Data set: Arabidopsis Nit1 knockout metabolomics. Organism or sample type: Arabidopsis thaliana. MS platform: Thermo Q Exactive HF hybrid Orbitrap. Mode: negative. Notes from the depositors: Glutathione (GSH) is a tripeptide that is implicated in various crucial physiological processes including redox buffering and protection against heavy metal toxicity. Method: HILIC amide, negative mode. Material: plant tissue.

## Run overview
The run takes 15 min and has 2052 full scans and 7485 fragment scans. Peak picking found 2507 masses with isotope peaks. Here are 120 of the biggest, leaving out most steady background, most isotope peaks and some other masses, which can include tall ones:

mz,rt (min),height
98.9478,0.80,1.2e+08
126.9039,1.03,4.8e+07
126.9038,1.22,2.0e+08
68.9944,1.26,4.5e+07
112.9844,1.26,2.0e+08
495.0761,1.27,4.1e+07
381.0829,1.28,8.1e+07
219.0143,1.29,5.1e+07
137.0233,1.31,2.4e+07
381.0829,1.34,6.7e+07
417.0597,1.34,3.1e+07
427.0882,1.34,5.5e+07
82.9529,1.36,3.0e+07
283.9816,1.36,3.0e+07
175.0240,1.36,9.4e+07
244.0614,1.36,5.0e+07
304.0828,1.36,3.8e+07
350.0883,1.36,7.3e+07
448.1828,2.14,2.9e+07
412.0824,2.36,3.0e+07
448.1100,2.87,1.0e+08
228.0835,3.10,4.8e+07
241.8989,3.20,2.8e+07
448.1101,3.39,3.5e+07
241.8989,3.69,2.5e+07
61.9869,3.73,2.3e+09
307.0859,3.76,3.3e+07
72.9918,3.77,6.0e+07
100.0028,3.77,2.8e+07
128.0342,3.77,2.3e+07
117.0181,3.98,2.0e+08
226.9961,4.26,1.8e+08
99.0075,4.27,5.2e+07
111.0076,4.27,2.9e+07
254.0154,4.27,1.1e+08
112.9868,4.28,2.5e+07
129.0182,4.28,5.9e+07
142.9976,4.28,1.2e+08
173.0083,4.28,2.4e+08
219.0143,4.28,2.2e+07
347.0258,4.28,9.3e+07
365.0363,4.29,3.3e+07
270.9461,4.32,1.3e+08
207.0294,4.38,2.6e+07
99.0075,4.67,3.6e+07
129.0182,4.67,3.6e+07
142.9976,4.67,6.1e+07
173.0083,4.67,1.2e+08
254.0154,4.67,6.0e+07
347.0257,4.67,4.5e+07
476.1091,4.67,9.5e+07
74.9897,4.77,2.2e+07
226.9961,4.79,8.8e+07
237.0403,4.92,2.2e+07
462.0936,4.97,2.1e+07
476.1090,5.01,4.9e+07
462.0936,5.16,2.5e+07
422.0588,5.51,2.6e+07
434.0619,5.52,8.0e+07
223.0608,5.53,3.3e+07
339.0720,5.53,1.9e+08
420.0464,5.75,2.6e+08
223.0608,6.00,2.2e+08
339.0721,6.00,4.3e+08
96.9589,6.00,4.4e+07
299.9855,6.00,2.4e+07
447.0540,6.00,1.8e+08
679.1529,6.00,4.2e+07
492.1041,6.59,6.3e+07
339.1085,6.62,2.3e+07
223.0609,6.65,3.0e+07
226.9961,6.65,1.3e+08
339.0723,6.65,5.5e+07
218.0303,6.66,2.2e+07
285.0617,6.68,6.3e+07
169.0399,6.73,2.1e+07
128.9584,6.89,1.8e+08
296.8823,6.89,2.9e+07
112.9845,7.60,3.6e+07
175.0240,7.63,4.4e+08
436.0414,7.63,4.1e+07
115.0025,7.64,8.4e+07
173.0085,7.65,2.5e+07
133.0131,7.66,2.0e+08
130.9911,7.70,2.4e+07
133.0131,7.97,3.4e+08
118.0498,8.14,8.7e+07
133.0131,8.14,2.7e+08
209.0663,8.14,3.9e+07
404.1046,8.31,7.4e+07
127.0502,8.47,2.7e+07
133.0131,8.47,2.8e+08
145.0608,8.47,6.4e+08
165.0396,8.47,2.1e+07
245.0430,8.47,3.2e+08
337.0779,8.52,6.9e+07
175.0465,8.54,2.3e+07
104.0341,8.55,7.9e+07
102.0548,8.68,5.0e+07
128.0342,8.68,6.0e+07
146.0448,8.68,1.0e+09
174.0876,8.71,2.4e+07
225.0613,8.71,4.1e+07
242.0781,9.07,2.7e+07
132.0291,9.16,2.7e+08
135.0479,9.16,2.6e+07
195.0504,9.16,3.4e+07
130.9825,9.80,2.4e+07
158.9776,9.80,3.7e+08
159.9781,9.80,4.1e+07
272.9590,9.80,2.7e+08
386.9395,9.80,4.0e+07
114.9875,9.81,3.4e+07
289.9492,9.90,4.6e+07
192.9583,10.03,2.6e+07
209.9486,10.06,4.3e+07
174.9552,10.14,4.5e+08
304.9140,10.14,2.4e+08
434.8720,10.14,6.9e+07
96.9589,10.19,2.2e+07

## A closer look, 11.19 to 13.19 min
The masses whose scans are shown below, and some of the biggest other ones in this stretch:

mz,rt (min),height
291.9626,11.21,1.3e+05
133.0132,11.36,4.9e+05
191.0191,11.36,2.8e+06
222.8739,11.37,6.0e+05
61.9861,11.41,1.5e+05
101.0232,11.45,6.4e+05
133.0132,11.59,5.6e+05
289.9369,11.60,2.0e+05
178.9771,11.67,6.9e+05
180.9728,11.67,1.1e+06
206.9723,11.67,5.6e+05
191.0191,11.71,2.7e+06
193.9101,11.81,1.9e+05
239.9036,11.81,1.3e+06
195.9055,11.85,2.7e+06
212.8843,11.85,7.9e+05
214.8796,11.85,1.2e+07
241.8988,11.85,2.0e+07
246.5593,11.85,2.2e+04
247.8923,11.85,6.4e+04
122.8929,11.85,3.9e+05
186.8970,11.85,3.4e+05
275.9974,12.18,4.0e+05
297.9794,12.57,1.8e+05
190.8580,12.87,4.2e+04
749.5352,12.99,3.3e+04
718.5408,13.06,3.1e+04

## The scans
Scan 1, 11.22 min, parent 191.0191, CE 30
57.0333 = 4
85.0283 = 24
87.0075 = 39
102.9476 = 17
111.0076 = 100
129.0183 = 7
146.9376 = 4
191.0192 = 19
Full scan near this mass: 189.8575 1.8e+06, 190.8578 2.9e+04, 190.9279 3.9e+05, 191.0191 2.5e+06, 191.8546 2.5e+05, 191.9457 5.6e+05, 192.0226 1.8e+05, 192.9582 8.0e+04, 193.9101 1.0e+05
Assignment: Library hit: Citric acid; C6H8O7; [M-H]-; O=C(O)CC(O)(CC(=O)O)C(=O)O. (Carboxylic acids and derivatives).
Peak formulas, by exact mass:
- m/z 57.0333 C3H5O-
- m/z 85.0283 C4H5O2-
- m/z 87.0075 C3H3O3-
- m/z 111.0076 C5H3O3-
- m/z 129.0183 C5H5O4-
- m/z 191.0192 precursor

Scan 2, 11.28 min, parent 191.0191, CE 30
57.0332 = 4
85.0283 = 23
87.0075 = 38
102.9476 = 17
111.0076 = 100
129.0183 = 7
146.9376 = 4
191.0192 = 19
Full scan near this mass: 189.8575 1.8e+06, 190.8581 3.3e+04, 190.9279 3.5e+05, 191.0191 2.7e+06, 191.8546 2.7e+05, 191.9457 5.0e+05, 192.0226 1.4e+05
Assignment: Citric acid, C6H8O7, [M-H]-, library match (level 2). SMILES O=C(O)C(O)(CC(=O)O)CC(=O)O. (Organic acids and derivatives / Carboxylic acids and derivatives).
Peak formulas, by exact mass:
- m/z 57.0332 C3H5O-
- m/z 85.0283 C4H5O2-
- m/z 87.0075 C3H3O3-
- m/z 111.0076 C5H3O3-
- m/z 129.0183 C5H5O4-
- m/z 191.0192 precursor

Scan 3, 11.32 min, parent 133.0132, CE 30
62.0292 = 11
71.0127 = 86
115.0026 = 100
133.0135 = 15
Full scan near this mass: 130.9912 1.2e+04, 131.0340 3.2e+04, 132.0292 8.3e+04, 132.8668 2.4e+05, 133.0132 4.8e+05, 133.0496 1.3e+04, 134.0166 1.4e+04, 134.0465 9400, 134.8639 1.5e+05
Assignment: The ion is C4H5O5-. (p = 1.00).
Peak formulas, by exact mass:
- m/z 71.0127 C3H3O2-
- m/z 115.0026 C4H3O4-
- m/z 133.0135 precursor

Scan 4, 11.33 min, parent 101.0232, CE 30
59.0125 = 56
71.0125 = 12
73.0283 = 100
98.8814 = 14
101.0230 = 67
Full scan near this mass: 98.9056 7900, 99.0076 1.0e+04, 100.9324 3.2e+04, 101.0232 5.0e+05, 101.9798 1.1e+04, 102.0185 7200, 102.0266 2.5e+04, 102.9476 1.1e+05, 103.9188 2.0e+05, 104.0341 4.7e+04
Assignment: The ion is C4H5O3-. (p = 0.91).
Peak formulas, by exact mass:
- m/z 59.0125 C2H3O2-
- m/z 71.0125 C3H3O2-
- m/z 73.0283 C3H5O2-
- m/z 101.0230 precursor

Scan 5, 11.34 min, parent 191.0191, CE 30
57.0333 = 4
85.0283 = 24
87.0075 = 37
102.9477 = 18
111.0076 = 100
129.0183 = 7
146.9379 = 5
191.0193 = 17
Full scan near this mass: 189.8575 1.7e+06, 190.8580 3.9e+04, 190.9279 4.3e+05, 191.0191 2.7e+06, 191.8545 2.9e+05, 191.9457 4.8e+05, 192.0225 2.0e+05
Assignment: [M-H]-, C6H8O7, O=C(O)CC(O)(CC(=O)O)C(=O)O, Citric acid [level 2]. Belongs to Organic acids and derivatives > Carboxylic acids and derivatives.
Peak formulas, by exact mass:
- m/z 57.0333 C3H5O-
- m/z 85.0283 C4H5O2-
- m/z 87.0075 C3H3O3-
- m/z 111.0076 C5H3O3-
- m/z 129.0183 C5H5O4-
- m/z 191.0193 precursor

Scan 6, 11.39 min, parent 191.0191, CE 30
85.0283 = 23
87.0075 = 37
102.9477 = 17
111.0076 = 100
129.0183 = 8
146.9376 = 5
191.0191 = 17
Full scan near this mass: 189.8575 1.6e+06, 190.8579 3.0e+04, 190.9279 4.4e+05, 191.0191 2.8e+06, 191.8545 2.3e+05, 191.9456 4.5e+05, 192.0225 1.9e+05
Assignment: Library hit: Citric acid; C6H8O7; [M-H]-; O=C(O)CC(O)(CC(=O)O)C(=O)O. Stereochemistry is not determined. Belongs to Organic acids and derivatives / Carboxylic acids and derivatives.
Peak formulas, by exact mass:
- m/z 85.0283 C4H5O2-
- m/z 87.0075 C3H3O3-
- m/z 111.0076 C5H3O3-
- m/z 129.0183 C5H5O4-
- m/z 191.0191 precursor

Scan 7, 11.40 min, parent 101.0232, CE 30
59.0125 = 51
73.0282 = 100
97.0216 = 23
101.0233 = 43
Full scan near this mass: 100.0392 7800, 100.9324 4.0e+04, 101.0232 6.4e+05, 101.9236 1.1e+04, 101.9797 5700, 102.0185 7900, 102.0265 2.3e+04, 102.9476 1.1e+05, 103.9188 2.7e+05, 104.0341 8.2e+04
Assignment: The ion is C4H5O3-. (p = 0.91).
Peak formulas, by exact mass:
- m/z 59.0125 C2H3O2-
- m/z 73.0282 C3H5O2-
- m/z 101.0233 precursor

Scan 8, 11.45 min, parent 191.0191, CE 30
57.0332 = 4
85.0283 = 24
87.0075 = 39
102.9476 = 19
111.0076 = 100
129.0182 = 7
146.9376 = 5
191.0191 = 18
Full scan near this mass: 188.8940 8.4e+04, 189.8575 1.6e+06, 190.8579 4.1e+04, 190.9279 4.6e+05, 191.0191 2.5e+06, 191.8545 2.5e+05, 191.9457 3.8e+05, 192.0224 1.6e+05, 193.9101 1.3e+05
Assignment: C6H8O7, seen as [M-H]-. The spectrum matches Citric acid, O=C(O)CC(O)(CC(=O)O)C(=O)O (MSI level 2). Belongs to Organic acids and derivatives / Carboxylic acids and derivatives.
Peak formulas, by exact mass:
- m/z 57.0332 C3H5O-
- m/z 85.0283 C4H5O2-
- m/z 87.0075 C3H3O3-
- m/z 111.0076 C5H3O3-
- m/z 129.0182 C5H5O4-
- m/z 191.0191 precursor

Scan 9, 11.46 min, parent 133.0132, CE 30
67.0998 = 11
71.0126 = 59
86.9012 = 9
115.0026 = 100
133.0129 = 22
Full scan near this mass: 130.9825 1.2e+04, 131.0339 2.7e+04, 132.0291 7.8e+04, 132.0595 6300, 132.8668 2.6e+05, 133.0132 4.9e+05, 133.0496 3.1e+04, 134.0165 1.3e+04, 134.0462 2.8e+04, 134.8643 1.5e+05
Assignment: The ion is C4H5O5-. (p = 0.92).
Peak formulas, by exact mass:
- m/z 71.0126 C3H3O2-
- m/z 115.0026 C4H3O4-
- m/z 133.0129 precursor

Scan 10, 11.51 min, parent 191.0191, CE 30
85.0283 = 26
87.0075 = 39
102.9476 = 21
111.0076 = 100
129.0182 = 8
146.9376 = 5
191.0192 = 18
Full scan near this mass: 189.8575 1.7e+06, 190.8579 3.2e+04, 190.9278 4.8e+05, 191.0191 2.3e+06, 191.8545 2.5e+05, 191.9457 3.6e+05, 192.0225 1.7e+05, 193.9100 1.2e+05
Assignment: Citric acid, C6H8O7, [M-H]-, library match (level 2). SMILES O=C(O)CC(O)(CC(=O)O)C(=O)O No standard was run, so an isomer is possible. Compound class: Organic acids and derivatives > Carboxylic acids and derivatives.
Peak formulas, by exact mass:
- m/z 85.0283 C4H5O2-
- m/z 87.0075 C3H3O3-
- m/z 111.0076 C5H3O3-
- m/z 129.0182 C5H5O4-
- m/z 191.0192 precursor

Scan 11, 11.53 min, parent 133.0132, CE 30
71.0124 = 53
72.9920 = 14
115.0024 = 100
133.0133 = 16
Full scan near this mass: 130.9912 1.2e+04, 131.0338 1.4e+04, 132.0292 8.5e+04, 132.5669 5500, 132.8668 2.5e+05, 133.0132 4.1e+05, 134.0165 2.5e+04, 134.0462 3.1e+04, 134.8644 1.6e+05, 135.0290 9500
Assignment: The ion is C4H5O5-. (p = 0.92).
Peak formulas, by exact mass:
- m/z 71.0124 C3H3O2-
- m/z 72.9920 C2HO3-
- m/z 115.0024 C4H3O4-
- m/z 133.0133 precursor

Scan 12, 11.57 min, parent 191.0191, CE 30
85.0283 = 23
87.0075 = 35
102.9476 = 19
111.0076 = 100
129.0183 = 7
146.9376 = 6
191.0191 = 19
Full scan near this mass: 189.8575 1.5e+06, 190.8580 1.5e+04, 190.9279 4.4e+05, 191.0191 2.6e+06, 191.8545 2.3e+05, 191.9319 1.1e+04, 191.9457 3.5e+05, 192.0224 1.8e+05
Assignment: C6H8O7, seen as [M-H]-. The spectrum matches Citric acid, O=C(O)CC(O)(CC(=O)O)C(=O)O (MSI level 2). (Organic acids and derivatives / Carboxylic acids and derivatives).
Peak formulas, by exact mass:
- m/z 85.0283 C4H5O2-
- m/z 87.0075 C3H3O3-
- m/z 111.0076 C5H3O3-
- m/z 129.0183 C5H5O4-
- m/z 191.0191 precursor

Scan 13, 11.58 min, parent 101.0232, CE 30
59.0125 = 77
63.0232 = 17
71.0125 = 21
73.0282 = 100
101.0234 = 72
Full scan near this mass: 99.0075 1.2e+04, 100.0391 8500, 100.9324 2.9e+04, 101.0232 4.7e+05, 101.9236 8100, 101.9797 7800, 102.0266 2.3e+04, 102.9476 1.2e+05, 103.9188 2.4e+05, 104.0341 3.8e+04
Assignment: The ion is C4H5O3-. (p = 0.91).
Peak formulas, by exact mass:
- m/z 59.0125 C2H3O2-
- m/z 71.0125 C3H3O2-
- m/z 73.0282 C3H5O2-
- m/z 101.0234 precursor

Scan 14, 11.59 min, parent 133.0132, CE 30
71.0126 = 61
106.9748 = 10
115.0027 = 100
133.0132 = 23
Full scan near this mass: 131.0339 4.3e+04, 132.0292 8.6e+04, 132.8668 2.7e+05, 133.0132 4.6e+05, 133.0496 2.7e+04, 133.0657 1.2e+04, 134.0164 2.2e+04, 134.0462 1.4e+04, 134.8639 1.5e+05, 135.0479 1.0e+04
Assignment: The ion is C4H5O5-. (p = 1.00).
Peak formulas, by exact mass:
- m/z 71.0126 C3H3O2-
- m/z 115.0027 C4H3O4-
- m/z 133.0132 precursor

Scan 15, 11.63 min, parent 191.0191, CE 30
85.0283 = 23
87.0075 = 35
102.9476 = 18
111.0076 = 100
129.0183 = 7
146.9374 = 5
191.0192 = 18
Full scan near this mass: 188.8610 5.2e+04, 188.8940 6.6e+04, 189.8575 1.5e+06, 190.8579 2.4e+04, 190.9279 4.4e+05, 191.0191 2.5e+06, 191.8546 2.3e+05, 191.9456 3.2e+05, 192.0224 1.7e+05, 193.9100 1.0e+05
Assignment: C6H8O7, seen as [M-H]-. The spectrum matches Citric acid, O=C(O)CC(O)(CC(=O)O)C(=O)O (MSI level 2). Class: Organic acids and derivatives / Carboxylic acids and derivatives.
Peak formulas, by exact mass:
- m/z 85.0283 C4H5O2-
- m/z 87.0075 C3H3O3-
- m/z 111.0076 C5H3O3-
- m/z 129.0183 C5H5O4-
- m/z 191.0192 precursor

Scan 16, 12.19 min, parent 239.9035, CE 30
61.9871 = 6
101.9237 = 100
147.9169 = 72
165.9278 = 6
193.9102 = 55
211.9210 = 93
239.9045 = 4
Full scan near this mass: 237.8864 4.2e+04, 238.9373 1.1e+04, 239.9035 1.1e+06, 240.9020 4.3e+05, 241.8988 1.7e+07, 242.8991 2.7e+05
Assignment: Reads as inorganic or metal-containing ion. (p = 0.80)

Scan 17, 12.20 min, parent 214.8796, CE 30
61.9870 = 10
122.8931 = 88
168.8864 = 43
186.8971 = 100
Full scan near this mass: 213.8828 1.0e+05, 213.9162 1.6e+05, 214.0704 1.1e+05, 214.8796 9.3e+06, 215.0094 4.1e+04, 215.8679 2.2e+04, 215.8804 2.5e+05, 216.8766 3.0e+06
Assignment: Reads as inorganic or metal-containing ion. (p = 0.80)

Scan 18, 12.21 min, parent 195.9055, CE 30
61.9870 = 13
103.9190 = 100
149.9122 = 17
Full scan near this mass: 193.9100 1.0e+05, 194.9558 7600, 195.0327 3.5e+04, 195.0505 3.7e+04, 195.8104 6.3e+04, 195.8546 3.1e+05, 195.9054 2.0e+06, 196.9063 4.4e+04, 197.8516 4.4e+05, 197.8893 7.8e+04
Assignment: Reads as inorganic or metal-containing ion. (p = 0.80)

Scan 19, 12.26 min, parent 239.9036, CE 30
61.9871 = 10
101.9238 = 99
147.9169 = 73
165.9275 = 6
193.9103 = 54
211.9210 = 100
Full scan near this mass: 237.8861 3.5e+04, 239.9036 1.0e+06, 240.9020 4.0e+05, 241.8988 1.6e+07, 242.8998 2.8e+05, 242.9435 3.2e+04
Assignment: Reads as inorganic or metal-containing ion. (p = 0.80)

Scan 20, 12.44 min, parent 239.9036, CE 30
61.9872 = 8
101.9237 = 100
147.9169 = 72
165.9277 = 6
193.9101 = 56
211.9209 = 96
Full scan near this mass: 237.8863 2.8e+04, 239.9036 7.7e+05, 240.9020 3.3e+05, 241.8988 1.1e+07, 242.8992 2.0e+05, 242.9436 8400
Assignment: Reads as inorganic or metal-containing ion. (p = 0.80)

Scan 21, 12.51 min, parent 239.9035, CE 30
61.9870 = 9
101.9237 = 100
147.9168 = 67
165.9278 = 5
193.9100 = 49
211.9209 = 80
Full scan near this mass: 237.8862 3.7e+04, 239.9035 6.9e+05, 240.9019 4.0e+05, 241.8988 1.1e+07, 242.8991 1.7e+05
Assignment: Reads as inorganic or metal-containing ion. (p = 0.80)

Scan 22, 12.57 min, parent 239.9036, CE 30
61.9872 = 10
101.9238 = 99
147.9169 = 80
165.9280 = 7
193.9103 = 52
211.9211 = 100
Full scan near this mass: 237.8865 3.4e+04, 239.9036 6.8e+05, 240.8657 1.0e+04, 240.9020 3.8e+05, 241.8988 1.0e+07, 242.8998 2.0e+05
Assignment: Reads as inorganic or metal-containing ion. (p = 0.80)

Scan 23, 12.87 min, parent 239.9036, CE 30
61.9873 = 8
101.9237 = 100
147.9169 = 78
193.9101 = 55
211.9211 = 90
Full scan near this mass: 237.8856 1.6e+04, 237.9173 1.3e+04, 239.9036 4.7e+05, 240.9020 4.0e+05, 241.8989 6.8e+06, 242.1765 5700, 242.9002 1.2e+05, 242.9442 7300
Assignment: Reads as inorganic or metal-containing ion. (p = 0.80)

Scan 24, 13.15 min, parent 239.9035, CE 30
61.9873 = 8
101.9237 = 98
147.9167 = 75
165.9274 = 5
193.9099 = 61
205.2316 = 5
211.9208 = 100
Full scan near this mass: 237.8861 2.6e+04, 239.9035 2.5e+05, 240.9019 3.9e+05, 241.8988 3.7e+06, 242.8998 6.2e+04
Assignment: Reads as inorganic or metal-containing ion. (p = 0.80)

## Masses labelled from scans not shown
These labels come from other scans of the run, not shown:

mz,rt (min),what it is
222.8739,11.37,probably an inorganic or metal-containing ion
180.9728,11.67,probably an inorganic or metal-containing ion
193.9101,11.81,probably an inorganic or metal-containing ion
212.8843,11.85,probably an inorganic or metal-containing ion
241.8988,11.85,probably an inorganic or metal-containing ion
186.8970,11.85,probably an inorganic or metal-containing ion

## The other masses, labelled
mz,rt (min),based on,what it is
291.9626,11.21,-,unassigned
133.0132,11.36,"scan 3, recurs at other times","C4H5O5- (perhaps background, or a peak's tail)"
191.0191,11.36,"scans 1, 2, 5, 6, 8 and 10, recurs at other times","putatively Citric acid, C6H8O7 [M-H]- (perhaps background, or a peak's tail)"
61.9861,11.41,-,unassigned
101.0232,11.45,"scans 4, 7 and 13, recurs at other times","C4H5O3- (perhaps background, or a peak's tail)"
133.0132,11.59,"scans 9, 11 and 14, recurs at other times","C4H5O5- (perhaps background, or a peak's tail)"
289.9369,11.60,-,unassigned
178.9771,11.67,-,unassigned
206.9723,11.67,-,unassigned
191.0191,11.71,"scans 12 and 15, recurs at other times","putatively Citric acid, C6H8O7 [M-H]- (perhaps background, or a peak's tail)"
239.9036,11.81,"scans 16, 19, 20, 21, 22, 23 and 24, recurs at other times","probably an inorganic or metal-containing ion (perhaps background, or a peak's tail)"
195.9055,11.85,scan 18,probably an inorganic or metal-containing ion
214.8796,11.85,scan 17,probably an inorganic or metal-containing ion
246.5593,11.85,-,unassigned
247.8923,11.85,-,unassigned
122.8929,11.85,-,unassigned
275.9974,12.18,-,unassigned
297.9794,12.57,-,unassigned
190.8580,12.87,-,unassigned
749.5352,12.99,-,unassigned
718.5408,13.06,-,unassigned